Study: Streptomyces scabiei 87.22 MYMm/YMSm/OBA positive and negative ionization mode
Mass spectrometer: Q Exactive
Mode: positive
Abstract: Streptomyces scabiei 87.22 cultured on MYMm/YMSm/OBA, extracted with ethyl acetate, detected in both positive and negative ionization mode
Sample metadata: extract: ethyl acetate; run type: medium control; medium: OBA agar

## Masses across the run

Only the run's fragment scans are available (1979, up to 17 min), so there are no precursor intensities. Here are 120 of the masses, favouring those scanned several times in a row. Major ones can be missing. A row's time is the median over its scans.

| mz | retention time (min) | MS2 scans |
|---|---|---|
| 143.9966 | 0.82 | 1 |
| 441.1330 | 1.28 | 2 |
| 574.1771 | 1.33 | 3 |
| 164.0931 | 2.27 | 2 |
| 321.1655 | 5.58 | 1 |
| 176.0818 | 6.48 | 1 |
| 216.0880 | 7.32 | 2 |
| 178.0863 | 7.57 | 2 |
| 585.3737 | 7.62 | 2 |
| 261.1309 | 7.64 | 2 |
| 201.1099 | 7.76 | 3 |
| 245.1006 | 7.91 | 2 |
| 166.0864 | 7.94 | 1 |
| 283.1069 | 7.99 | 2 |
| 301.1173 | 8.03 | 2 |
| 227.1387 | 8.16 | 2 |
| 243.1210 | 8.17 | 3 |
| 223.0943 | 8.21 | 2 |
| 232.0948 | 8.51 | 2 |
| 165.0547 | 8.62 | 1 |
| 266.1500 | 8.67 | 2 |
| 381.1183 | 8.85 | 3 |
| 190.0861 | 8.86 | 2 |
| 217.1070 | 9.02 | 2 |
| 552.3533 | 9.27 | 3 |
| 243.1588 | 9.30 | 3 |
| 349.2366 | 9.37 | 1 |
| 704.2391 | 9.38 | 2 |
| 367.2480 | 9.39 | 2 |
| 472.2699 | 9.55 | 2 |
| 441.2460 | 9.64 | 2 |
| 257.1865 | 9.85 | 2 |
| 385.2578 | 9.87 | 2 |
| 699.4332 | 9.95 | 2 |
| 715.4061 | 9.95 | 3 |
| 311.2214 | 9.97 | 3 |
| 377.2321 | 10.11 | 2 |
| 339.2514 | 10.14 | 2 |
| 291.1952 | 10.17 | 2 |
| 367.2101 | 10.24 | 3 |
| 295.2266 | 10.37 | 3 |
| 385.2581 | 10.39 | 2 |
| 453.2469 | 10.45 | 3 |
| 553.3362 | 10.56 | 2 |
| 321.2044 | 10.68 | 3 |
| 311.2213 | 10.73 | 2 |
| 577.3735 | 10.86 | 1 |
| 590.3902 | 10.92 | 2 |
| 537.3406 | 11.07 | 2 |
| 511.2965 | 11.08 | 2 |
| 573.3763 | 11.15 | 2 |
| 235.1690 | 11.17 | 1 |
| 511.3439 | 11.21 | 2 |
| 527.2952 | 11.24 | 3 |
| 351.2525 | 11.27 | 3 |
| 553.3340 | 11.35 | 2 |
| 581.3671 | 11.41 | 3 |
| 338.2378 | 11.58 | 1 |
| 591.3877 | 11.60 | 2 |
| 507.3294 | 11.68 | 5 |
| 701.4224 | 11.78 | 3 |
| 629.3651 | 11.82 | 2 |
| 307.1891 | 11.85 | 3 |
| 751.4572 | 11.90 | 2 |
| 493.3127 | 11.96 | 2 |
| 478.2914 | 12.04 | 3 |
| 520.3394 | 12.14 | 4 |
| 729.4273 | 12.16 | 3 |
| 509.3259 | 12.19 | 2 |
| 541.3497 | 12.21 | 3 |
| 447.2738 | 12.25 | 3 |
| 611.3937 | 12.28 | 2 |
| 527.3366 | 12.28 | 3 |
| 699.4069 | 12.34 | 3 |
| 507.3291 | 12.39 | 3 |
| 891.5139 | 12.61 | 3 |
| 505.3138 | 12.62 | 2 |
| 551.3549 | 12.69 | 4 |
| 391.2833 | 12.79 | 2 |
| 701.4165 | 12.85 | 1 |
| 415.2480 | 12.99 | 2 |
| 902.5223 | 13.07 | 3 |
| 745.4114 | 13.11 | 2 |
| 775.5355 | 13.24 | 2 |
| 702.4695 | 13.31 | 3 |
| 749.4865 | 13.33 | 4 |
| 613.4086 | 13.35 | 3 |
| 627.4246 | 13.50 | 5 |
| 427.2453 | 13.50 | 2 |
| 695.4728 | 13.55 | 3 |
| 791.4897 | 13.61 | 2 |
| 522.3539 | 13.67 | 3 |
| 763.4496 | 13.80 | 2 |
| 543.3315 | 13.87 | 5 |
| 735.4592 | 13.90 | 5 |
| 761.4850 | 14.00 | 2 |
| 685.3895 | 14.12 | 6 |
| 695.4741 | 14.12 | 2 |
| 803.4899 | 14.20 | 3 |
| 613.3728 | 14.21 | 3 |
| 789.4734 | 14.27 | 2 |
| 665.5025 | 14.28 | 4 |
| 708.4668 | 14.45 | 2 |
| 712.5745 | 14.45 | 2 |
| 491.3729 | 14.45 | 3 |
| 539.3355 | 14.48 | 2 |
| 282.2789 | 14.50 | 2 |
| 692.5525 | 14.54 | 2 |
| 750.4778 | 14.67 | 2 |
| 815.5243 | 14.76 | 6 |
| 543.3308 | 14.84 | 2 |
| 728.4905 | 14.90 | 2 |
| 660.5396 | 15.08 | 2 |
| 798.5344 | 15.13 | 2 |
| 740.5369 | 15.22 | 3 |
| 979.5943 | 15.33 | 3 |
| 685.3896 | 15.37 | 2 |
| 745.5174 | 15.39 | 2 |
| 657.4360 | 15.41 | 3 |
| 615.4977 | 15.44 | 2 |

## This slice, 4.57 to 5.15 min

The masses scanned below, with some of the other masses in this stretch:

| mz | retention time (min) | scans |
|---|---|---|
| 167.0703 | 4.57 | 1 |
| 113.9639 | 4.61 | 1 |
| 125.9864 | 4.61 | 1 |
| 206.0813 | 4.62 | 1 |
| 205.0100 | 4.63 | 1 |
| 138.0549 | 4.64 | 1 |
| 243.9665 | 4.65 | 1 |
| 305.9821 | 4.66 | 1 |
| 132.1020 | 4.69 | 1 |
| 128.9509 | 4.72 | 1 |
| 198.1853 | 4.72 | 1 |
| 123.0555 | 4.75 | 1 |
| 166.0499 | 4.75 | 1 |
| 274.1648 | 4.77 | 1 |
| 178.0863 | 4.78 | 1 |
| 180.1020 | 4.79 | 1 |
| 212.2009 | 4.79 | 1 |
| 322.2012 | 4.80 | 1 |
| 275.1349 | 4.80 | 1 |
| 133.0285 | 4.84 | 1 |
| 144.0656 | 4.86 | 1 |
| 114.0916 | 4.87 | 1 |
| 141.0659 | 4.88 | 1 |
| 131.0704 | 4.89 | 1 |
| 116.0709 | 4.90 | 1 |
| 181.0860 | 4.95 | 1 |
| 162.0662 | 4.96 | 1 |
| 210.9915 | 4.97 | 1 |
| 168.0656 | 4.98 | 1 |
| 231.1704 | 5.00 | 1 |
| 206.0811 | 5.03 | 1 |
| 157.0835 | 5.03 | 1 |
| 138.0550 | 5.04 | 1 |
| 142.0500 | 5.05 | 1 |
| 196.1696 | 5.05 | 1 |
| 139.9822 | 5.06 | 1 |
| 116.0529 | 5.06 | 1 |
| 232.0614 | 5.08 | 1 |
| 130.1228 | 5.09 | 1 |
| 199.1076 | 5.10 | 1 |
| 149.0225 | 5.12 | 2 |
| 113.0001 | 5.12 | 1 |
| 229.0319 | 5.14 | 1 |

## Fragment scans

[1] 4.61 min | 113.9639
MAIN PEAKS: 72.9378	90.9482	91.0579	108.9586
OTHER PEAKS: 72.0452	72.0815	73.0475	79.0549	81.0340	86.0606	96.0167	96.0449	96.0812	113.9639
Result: Probably not a sample metabolite as such: iron adduct ion, FeC2H4NO+. Estimated probability 0.97.

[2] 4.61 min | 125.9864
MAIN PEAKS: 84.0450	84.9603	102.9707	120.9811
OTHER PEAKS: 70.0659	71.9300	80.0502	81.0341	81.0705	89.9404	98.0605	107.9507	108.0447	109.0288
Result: Probably not a sample metabolite as such: calcium adduct ion, CaC3H4NO2+. Estimated probability 0.65.

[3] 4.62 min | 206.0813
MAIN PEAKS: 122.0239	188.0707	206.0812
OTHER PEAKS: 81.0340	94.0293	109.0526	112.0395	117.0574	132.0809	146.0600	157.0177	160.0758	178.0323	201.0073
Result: Ion C11H12NO3+, likely [M+H]+ of C11H11NO3; structure open. Estimated probability 0.91.
Ranked candidates for C11H11NO3 [M+H]+: 0.14 C#CCCC(=O)Nc1c(O)cccc1O (in silico); 0.05 3-[(4-hydroxyanilino)methylidene]oxolan-2-one, O=C1OCCC1=CNc1ccc(O)cc1; 0.81 none of these
Fragment ions: 81.0340 C5H5O+; 94.0293 C5H4NO+; 122.0239 C6H4NO2+ (loss of C5H8O); 132.0809 C9H10N+ (loss of C2H2O3); 146.0600 C9H8NO+ (loss of C2H4O2); 160.0758 C10H10NO+ (loss of CH2O2); 188.0707 C11H10NO2+ (loss of H2O); 206.0812 precursor

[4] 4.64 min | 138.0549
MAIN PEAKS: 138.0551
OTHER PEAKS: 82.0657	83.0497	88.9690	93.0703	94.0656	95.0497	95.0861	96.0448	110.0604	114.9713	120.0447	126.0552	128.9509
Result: The ion is C7H8NO2+. Estimated probability 1.00.
Fragment ions: 82.0657 C5H8N+ (loss of C2O2); 83.0497 C5H7O+ (loss of C2HNO); 94.0656 C6H8N+ (loss of CO2); 95.0497 C6H7O+ (loss of HNCO); 96.0448 C5H6NO+ (loss of C2H2O); 110.0604 C6H8NO+ (loss of CO); 120.0447 C7H6NO+ (loss of H2O); 138.0551 precursor

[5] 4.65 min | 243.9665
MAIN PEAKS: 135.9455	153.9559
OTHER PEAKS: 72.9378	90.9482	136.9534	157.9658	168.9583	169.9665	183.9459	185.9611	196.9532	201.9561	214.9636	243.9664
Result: Reads as inorganic or metal-containing ion. Estimated probability 0.65.

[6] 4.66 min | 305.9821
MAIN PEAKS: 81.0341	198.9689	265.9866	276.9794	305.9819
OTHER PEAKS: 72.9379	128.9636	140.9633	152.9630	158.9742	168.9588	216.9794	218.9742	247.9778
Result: Reads as inorganic or metal-containing ion. Estimated probability 0.65.

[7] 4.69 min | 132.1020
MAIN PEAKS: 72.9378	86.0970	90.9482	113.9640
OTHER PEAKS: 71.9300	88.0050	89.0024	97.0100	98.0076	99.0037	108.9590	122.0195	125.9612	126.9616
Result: Ion C6H14NO2+, likely [M+H]+ of C6H13NO2; structure open. Much of the strong signal is not assigned to this ion.

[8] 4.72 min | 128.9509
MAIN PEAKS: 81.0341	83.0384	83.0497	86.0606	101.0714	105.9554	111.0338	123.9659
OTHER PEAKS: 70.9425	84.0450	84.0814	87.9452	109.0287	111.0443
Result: Not annotated.

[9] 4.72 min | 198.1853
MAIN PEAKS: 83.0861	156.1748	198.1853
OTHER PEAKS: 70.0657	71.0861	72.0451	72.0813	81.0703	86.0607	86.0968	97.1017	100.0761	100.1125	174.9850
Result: Ion C12H24NO+, likely [M+H]+ of C12H23NO; structure open. Estimated probability 0.86.
Fragment ions: 72.0451 C3H6NO+; 83.0861 C6H11+; 86.0607 C4H8NO+; 97.1017 C7H13+; 156.1748 C10H22N+ (loss of C2H2O); 198.1853 precursor

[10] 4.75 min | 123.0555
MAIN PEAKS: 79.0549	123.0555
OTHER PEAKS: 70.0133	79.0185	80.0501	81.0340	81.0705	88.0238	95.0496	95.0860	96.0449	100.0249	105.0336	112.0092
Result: The ion is C6H7N2O+.

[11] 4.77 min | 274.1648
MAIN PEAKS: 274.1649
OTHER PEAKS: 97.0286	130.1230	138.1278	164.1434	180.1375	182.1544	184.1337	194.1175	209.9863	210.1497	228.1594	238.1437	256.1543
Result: The ion is C13H24NO5+. Estimated probability 0.99.
Fragment ions: 97.0286 C5H5O2+; 130.1230 C7H16NO+; 138.1278 C9H16N+; 164.1434 C11H18N+; 182.1544 C11H20NO+ (loss of C2H4O4); 184.1337 C10H18NO2+ (loss of C3H6O3); 194.1175 C11H16NO2+; 210.1497 C12H20NO2+ (loss of CH2O2 + H2O); 228.1594 C12H22NO3+ (loss of CH2O2); 238.1437 C13H20NO3+ (loss of 2 H2O); 256.1543 C13H22NO4+ (loss of H2O); 274.1649 precursor

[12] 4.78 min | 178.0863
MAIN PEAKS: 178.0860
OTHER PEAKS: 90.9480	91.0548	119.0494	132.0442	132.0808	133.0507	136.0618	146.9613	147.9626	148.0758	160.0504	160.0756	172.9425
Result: Ion C10H12NO2+, likely [M+H]+ of C10H11NO2; structure open. Estimated probability 0.83.
Ranked candidates for C10H11NO2 [M+H]+: 0.09 CN1CC23CC1C=CC2=CC(=O)O3; 0.07 5-[2H-Pyrrol-4-(3H)-ylidenemethyl]-2-furanmethanol, OCc1ccc(C=C2C=NCC2)o1; 0.04 Cc1nc2cc(C)c(CO)cc2o1 (in silico); 0.80 none of these
Fragment ions: 91.0548 C7H7+ (loss of C3H5NO2); 119.0494 C8H7O+ (loss of C2H5NO); 132.0442 C8H6NO+ (loss of C2H6O); 132.0808 C9H10N+ (loss of CH2O2); 148.0758 C9H10NO+ (loss of CH2O); 160.0756 C10H10NO+ (loss of H2O); 178.0860 precursor

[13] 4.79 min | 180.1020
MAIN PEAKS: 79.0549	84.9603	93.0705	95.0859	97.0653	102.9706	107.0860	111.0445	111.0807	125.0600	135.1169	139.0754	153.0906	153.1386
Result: Ion formula probably C10H14NO2+. Estimated probability 0.86.
Fragment ions: 79.0549 C6H7+; 93.0705 C7H9+ (loss of C3H5NO2); 95.0859 C7H11+ (loss of C3H3NO2); 97.0653 C6H9O+ (loss of C4H5NO); 107.0860 C8H11+ (loss of C2H3NO2); 111.0445 C6H7O2+ (loss of C4H7N); 111.0807 C7H11O+ (loss of C3H3NO); 125.0600 C7H9O2+ (loss of C3H5N); 139.0754 C8H11O2+ (loss of C2H3N); 153.0906 C9H13O2+ (loss of HCN)

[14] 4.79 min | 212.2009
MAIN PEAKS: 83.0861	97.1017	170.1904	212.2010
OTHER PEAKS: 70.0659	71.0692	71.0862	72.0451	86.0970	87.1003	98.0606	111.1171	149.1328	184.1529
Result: Ion C13H26NO+, likely [M+H]+ of C13H25NO; structure open. Estimated probability 0.80.
Fragment ions: 70.0659 C4H8N+; 71.0862 C5H11+; 72.0451 C3H6NO+; 83.0861 C6H11+; 86.0970 C5H12N+; 97.1017 C7H13+; 98.0606 C5H8NO+; 111.1171 C8H15+; 149.1328 C11H17+; 170.1904 C11H24N+ (loss of C2H2O); 212.2010 precursor

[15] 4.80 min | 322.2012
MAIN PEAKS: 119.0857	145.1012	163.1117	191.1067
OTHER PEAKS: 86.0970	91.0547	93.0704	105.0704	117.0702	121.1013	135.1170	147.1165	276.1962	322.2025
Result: [M+H]+ of C18H27NO4; a weak lead is CFA-L-isoleucine, CCC1C=C(C(=O)NC(C(=O)O)C(C)CC)C2CCC(=O)C2C1 or something close to it. Estimated probability 0.54. Class: Carboxylic acids and derivatives.
Fragment ions: 86.0970 C5H12N+; 91.0547 C7H7+; 93.0704 C7H9+; 105.0704 C8H9+; 117.0702 C9H9+; 119.0857 C9H11+; 121.1013 C9H13+; 135.1170 C10H15+; 145.1012 C11H13+; 147.1165 C11H15+; 163.1117 C11H15O+; 191.1067 C12H15O2+; 276.1962 C17H26NO2+ (loss of CH2O2); 322.2025 precursor

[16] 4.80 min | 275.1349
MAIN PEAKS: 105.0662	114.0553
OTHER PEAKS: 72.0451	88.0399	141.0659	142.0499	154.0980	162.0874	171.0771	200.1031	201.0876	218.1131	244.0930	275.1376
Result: Ion C10H19N4O5+, likely [M+H]+ of C10H18N4O5; structure open. Estimated probability 0.99.
Fragment ions: 72.0451 C3H6NO+; 88.0399 C3H6NO2+; 105.0662 C3H9N2O2+; 114.0553 C5H8NO2+; 141.0659 C6H9N2O2+; 142.0499 C6H8NO3+; 154.0980 C7H12N3O+; 162.0874 C5H12N3O3+; 200.1031 C8H14N3O3+ (loss of C2H5NO2); 218.1131 C8H16N3O4+ (loss of C2H3NO); 244.0930 C9H14N3O5+ (loss of CH5N); 275.1376 precursor

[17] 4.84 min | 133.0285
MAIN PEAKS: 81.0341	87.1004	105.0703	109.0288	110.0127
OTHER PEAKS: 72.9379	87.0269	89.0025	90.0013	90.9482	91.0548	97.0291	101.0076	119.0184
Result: Fragments with one fitting formula: 97.0291 C5H5O2+, 81.0341 C5H5O+.

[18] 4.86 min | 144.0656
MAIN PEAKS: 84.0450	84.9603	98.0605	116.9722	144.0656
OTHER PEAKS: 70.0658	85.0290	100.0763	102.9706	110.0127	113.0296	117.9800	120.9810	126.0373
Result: The ion is C6H10NO3+. Estimated probability 0.94.
Fragment ions: 70.0658 C4H8N+ (loss of C2H2O3); 84.0450 C4H6NO+ (loss of C2H4O2); 85.0290 C4H5O2+ (loss of C2H5NO); 98.0605 C5H8NO+ (loss of CH2O2); 100.0763 C5H10NO+ (loss of CO2); 144.0656 precursor

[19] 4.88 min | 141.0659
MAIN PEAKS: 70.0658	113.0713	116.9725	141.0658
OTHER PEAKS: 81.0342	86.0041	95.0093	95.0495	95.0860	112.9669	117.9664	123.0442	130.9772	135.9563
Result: Ion C6H9N2O2+, likely [M+H]+ of C6H8N2O2; structure open. Estimated probability 0.83.
Fragment ions: 70.0658 C4H8N+ (loss of C2HNO2); 81.0342 C5H5O+ (loss of CH4N2O); 113.0713 C5H9N2O+ (loss of CO); 141.0658 precursor

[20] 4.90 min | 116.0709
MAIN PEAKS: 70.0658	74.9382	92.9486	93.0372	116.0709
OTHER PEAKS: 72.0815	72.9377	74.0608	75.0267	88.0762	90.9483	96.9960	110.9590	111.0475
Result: Ion C5H10NO2+, likely [M+H]+ of C5H9NO2; structure open. Much of the strong signal is not assigned to this ion.

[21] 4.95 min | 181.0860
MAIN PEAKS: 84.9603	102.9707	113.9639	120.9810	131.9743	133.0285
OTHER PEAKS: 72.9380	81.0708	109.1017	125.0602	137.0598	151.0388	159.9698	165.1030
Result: Ion C10H13O3+, likely [M+H]+ of C10H12O3; structure open. Much of the strong signal is not assigned to this ion.

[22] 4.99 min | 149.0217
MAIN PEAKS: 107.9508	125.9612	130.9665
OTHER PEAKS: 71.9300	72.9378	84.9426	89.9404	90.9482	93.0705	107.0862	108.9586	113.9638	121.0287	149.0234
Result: Reads as inorganic or metal-containing ion. Estimated probability 0.80.

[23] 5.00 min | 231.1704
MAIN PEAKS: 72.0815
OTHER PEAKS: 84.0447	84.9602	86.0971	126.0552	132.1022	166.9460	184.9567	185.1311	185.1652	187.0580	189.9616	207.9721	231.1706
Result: Ion C11H23N2O3+, likely [M+H]+ of C11H22N2O3; structure open. Estimated probability 0.98. Class: Carboxylic acids and derivatives.
Ranked candidates for C11H22N2O3 [M+H]+: 0.08 Valylleucine, CC(C)CC(NC(=O)C(N)C(C)C)C(=O)O; 0.05 ValylIsoleucine, CCC(C)C(NC(=O)C(N)C(C)C)C(=O)O; 0.87 none of these
Fragment ions: 72.0815 C4H10N+; 86.0971 C5H12N+; 132.1022 C6H14NO2+ (loss of C5H9NO); 231.1706 precursor

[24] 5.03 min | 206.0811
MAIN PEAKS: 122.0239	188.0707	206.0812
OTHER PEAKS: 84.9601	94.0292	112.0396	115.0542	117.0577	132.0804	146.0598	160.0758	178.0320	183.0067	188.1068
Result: Ion C11H12NO3+, likely [M+H]+ of C11H11NO3; structure open. Estimated probability 0.91.
Ranked candidates for C11H11NO3 [M+H]+: 0.14 C#CCCC(=O)Nc1c(O)cccc1O (in silico); 0.05 3-[(4-hydroxyanilino)methylidene]oxolan-2-one, O=C1OCCC1=CNc1ccc(O)cc1; 0.81 none of these
Fragment ions: 94.0292 C5H4NO+; 112.0396 C5H6NO2+ (loss of C6H6O); 122.0239 C6H4NO2+ (loss of C5H8O); 146.0598 C9H8NO+ (loss of C2H4O2); 160.0758 C10H10NO+ (loss of CH2O2); 188.0707 C11H10NO2+ (loss of H2O); 206.0812 precursor

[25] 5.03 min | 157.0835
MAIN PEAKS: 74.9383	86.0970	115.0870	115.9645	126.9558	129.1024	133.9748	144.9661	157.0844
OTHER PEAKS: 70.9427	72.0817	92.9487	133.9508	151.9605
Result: Fragments with one fitting formula: 115.0870 C5H11N2O+.

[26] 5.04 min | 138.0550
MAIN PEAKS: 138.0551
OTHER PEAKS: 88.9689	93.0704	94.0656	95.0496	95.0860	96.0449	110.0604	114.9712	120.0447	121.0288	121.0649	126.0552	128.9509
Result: The ion is C7H8NO2+. Estimated probability 1.00.
Fragment ions: 94.0656 C6H8N+ (loss of CO2); 95.0496 C6H7O+ (loss of HNCO); 96.0449 C5H6NO+ (loss of C2H2O); 110.0604 C6H8NO+ (loss of CO); 120.0447 C7H6NO+ (loss of H2O); 121.0288 C7H5O2+ (loss of NH3); 138.0551 precursor

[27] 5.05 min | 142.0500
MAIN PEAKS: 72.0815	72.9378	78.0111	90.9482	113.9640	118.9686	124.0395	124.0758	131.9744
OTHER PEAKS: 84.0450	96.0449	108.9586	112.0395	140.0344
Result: Ion C6H8NO3+, likely [M+H]+ of C6H7NO3; structure open.

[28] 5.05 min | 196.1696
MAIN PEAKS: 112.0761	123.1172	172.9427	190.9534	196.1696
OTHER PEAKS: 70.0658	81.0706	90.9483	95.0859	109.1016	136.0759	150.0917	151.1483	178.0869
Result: Ion formula probably C12H22NO+.

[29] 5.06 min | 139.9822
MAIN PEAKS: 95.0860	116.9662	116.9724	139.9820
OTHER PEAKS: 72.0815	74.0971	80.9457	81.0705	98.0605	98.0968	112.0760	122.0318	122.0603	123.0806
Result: No annotation.

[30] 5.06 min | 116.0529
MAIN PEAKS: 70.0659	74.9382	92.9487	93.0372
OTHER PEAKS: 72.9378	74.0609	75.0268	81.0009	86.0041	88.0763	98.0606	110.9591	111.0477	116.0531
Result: Ion formula probably C5H10NS+. This spectrum alone may not be enough to confirm it. Much of the strong signal is not assigned to this ion.

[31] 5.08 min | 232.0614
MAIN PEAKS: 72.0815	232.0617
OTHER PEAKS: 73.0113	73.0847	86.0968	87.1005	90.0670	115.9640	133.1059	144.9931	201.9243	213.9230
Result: [M+Na]+ of C7H15NO4S; best candidate, uncertain: 3[N-Morpholino]propane sulfonic acid, O=S(=O)(O)CCCN1CCOCC1. This spectrum alone may not be enough to confirm it. Estimated probability 0.57.
Ranked candidates for C7H15NO4S [M+Na]+: 0.57 3[N-Morpholino]propane sulfonic acid, O=S(=O)(O)CCCN1CCOCC1; 0.43 none of these
Fragment ions: 72.0815 C4H10N+; 73.0113 C3H5S+; 86.0968 C5H12N+; 144.9931 C3H6NaO3S+ (loss of C4H9NO); 232.0617 precursor

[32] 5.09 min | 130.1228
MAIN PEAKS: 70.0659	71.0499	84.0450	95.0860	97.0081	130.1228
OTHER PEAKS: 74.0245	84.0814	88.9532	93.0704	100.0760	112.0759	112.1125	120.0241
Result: The ion is C7H16NO+. Estimated probability 1.00.
Fragment ions: 70.0659 C4H8N+ (loss of C3H8O); 71.0499 C4H7O+ (loss of C3H9N); 84.0814 C5H10N+ (loss of C2H6O); 95.0860 C7H11+ (loss of H2O + NH3); 100.0760 C5H10NO+ (loss of C2H6); 112.1125 C7H14N+ (loss of H2O); 130.1228 precursor

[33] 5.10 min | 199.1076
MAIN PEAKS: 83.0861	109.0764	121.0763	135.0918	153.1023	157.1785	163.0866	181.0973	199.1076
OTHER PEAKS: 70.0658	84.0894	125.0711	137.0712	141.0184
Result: Ion C9H15N2O3+, likely [M+H]+ of C9H14N2O3; structure open. Estimated probability 0.94. Class: Diazines.
Ranked candidates for C9H14N2O3 [M+H]+: 0.26 2-Methyl-3-(2',3',4'-trihydroxybutyl)pyrazine, Cc1nccnc1CC(O)C(O)CO; 0.22 4-(6-methylpyrazin-2-yl)butane-1,2,3-triol, Cc1cncc(CC(O)C(O)CO)n1; 0.52 none of these
Fragment ions: 70.0658 C4H8N+; 83.0861 C6H11+; 109.0764 C6H9N2+ (loss of C3H6O3); 121.0763 C7H9N2+ (loss of C2H6O3); 125.0711 C6H9N2O+ (loss of C3H6O2); 135.0918 C8H11N2+ (loss of CH2O2 + H2O); 137.0712 C7H9N2O+ (loss of C2H6O2); 153.1023 C8H13N2O+ (loss of CH2O2); 163.0866 C9H11N2O+ (loss of 2 H2O); 181.0973 C9H13N2O2+ (loss of H2O); 199.1076 precursor

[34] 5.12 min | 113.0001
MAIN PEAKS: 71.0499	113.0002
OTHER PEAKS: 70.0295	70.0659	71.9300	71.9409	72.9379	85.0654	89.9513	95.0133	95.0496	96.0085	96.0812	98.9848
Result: No confident match or formula.

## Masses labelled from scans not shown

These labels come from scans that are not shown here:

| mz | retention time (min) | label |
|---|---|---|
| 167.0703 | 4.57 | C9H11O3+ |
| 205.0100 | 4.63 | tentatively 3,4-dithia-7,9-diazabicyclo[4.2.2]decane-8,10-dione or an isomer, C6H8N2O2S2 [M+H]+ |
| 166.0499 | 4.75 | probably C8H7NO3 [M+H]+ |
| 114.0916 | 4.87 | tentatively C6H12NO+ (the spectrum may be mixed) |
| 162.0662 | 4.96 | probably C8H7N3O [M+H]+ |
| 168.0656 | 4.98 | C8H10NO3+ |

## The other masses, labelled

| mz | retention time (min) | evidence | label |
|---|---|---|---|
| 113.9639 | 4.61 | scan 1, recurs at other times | probably an iron adduct ion (perhaps background, or a peak's tail) |
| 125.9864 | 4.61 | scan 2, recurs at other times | probably a calcium adduct ion (perhaps background, or a peak's tail) |
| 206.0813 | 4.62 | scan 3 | probably C11H11NO3 [M+H]+ |
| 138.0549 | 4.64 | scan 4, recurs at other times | C7H8NO2+ (perhaps background, or a peak's tail) |
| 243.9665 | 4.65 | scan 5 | probably an inorganic or metal-containing ion |
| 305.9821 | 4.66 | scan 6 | probably an inorganic or metal-containing ion |
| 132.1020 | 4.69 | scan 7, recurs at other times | probably C6H13NO2 [M+H]+ (the spectrum may be mixed) (perhaps background, or a peak's tail) |
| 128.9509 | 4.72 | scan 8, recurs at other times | unlabelled (perhaps background, or a peak's tail) |
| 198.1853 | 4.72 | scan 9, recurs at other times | probably C12H23NO [M+H]+ (perhaps background, or a peak's tail) |
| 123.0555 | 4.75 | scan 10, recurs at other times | probably C6H7N2O+ (perhaps background, or a peak's tail) |
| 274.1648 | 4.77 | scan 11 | C13H24NO5+ |
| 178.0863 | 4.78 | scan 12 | probably C10H11NO2 [M+H]+ |
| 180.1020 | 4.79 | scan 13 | tentatively C10H14NO2+ |
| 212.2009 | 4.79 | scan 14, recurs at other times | probably C13H25NO [M+H]+ (perhaps background, or a peak's tail) |
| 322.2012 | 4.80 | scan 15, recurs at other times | tentatively CFA-L-isoleucine or an isomer, C18H27NO4 [M+H]+ (perhaps background, or a peak's tail) |
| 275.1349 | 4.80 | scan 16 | probably C10H18N4O5 [M+H]+ |
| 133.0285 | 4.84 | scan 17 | unlabelled |
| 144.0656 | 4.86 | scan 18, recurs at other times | C6H10NO3+ (perhaps background, or a peak's tail) |
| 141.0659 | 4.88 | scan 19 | probably C6H8N2O2 [M+H]+ |
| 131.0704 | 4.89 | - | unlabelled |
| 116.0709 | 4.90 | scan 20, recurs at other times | probably C5H9NO2 [M+H]+ (the spectrum may be mixed) (perhaps background, or a peak's tail) |
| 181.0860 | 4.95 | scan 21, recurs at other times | probably C10H12O3 [M+H]+ (the spectrum may be mixed) (perhaps background, or a peak's tail) |
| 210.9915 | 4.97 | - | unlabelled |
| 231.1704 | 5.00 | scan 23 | probably C11H22N2O3 [M+H]+ |
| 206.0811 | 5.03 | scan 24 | probably C11H11NO3 [M+H]+ |
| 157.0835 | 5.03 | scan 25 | unlabelled |
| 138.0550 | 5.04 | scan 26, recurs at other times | C7H8NO2+ (perhaps background, or a peak's tail) |
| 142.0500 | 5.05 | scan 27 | probably C6H7NO3 [M+H]+ |
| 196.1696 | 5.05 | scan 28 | tentatively C12H22NO+ |
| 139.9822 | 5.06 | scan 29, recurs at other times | unlabelled (perhaps background, or a peak's tail) |
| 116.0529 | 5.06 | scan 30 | tentatively C5H10NS+ (the spectrum may be mixed) |
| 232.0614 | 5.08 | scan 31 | tentatively 3[N-Morpholino]propane sulfonic acid, C7H15NO4S [M+Na]+, usually a lab contaminant |
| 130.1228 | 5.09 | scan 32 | C7H16NO+ |
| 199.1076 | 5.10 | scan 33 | probably C9H14N2O3 [M+H]+ |
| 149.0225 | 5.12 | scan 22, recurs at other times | probably an inorganic or metal-containing ion (perhaps background, or a peak's tail) |
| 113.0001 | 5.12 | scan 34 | unlabelled |
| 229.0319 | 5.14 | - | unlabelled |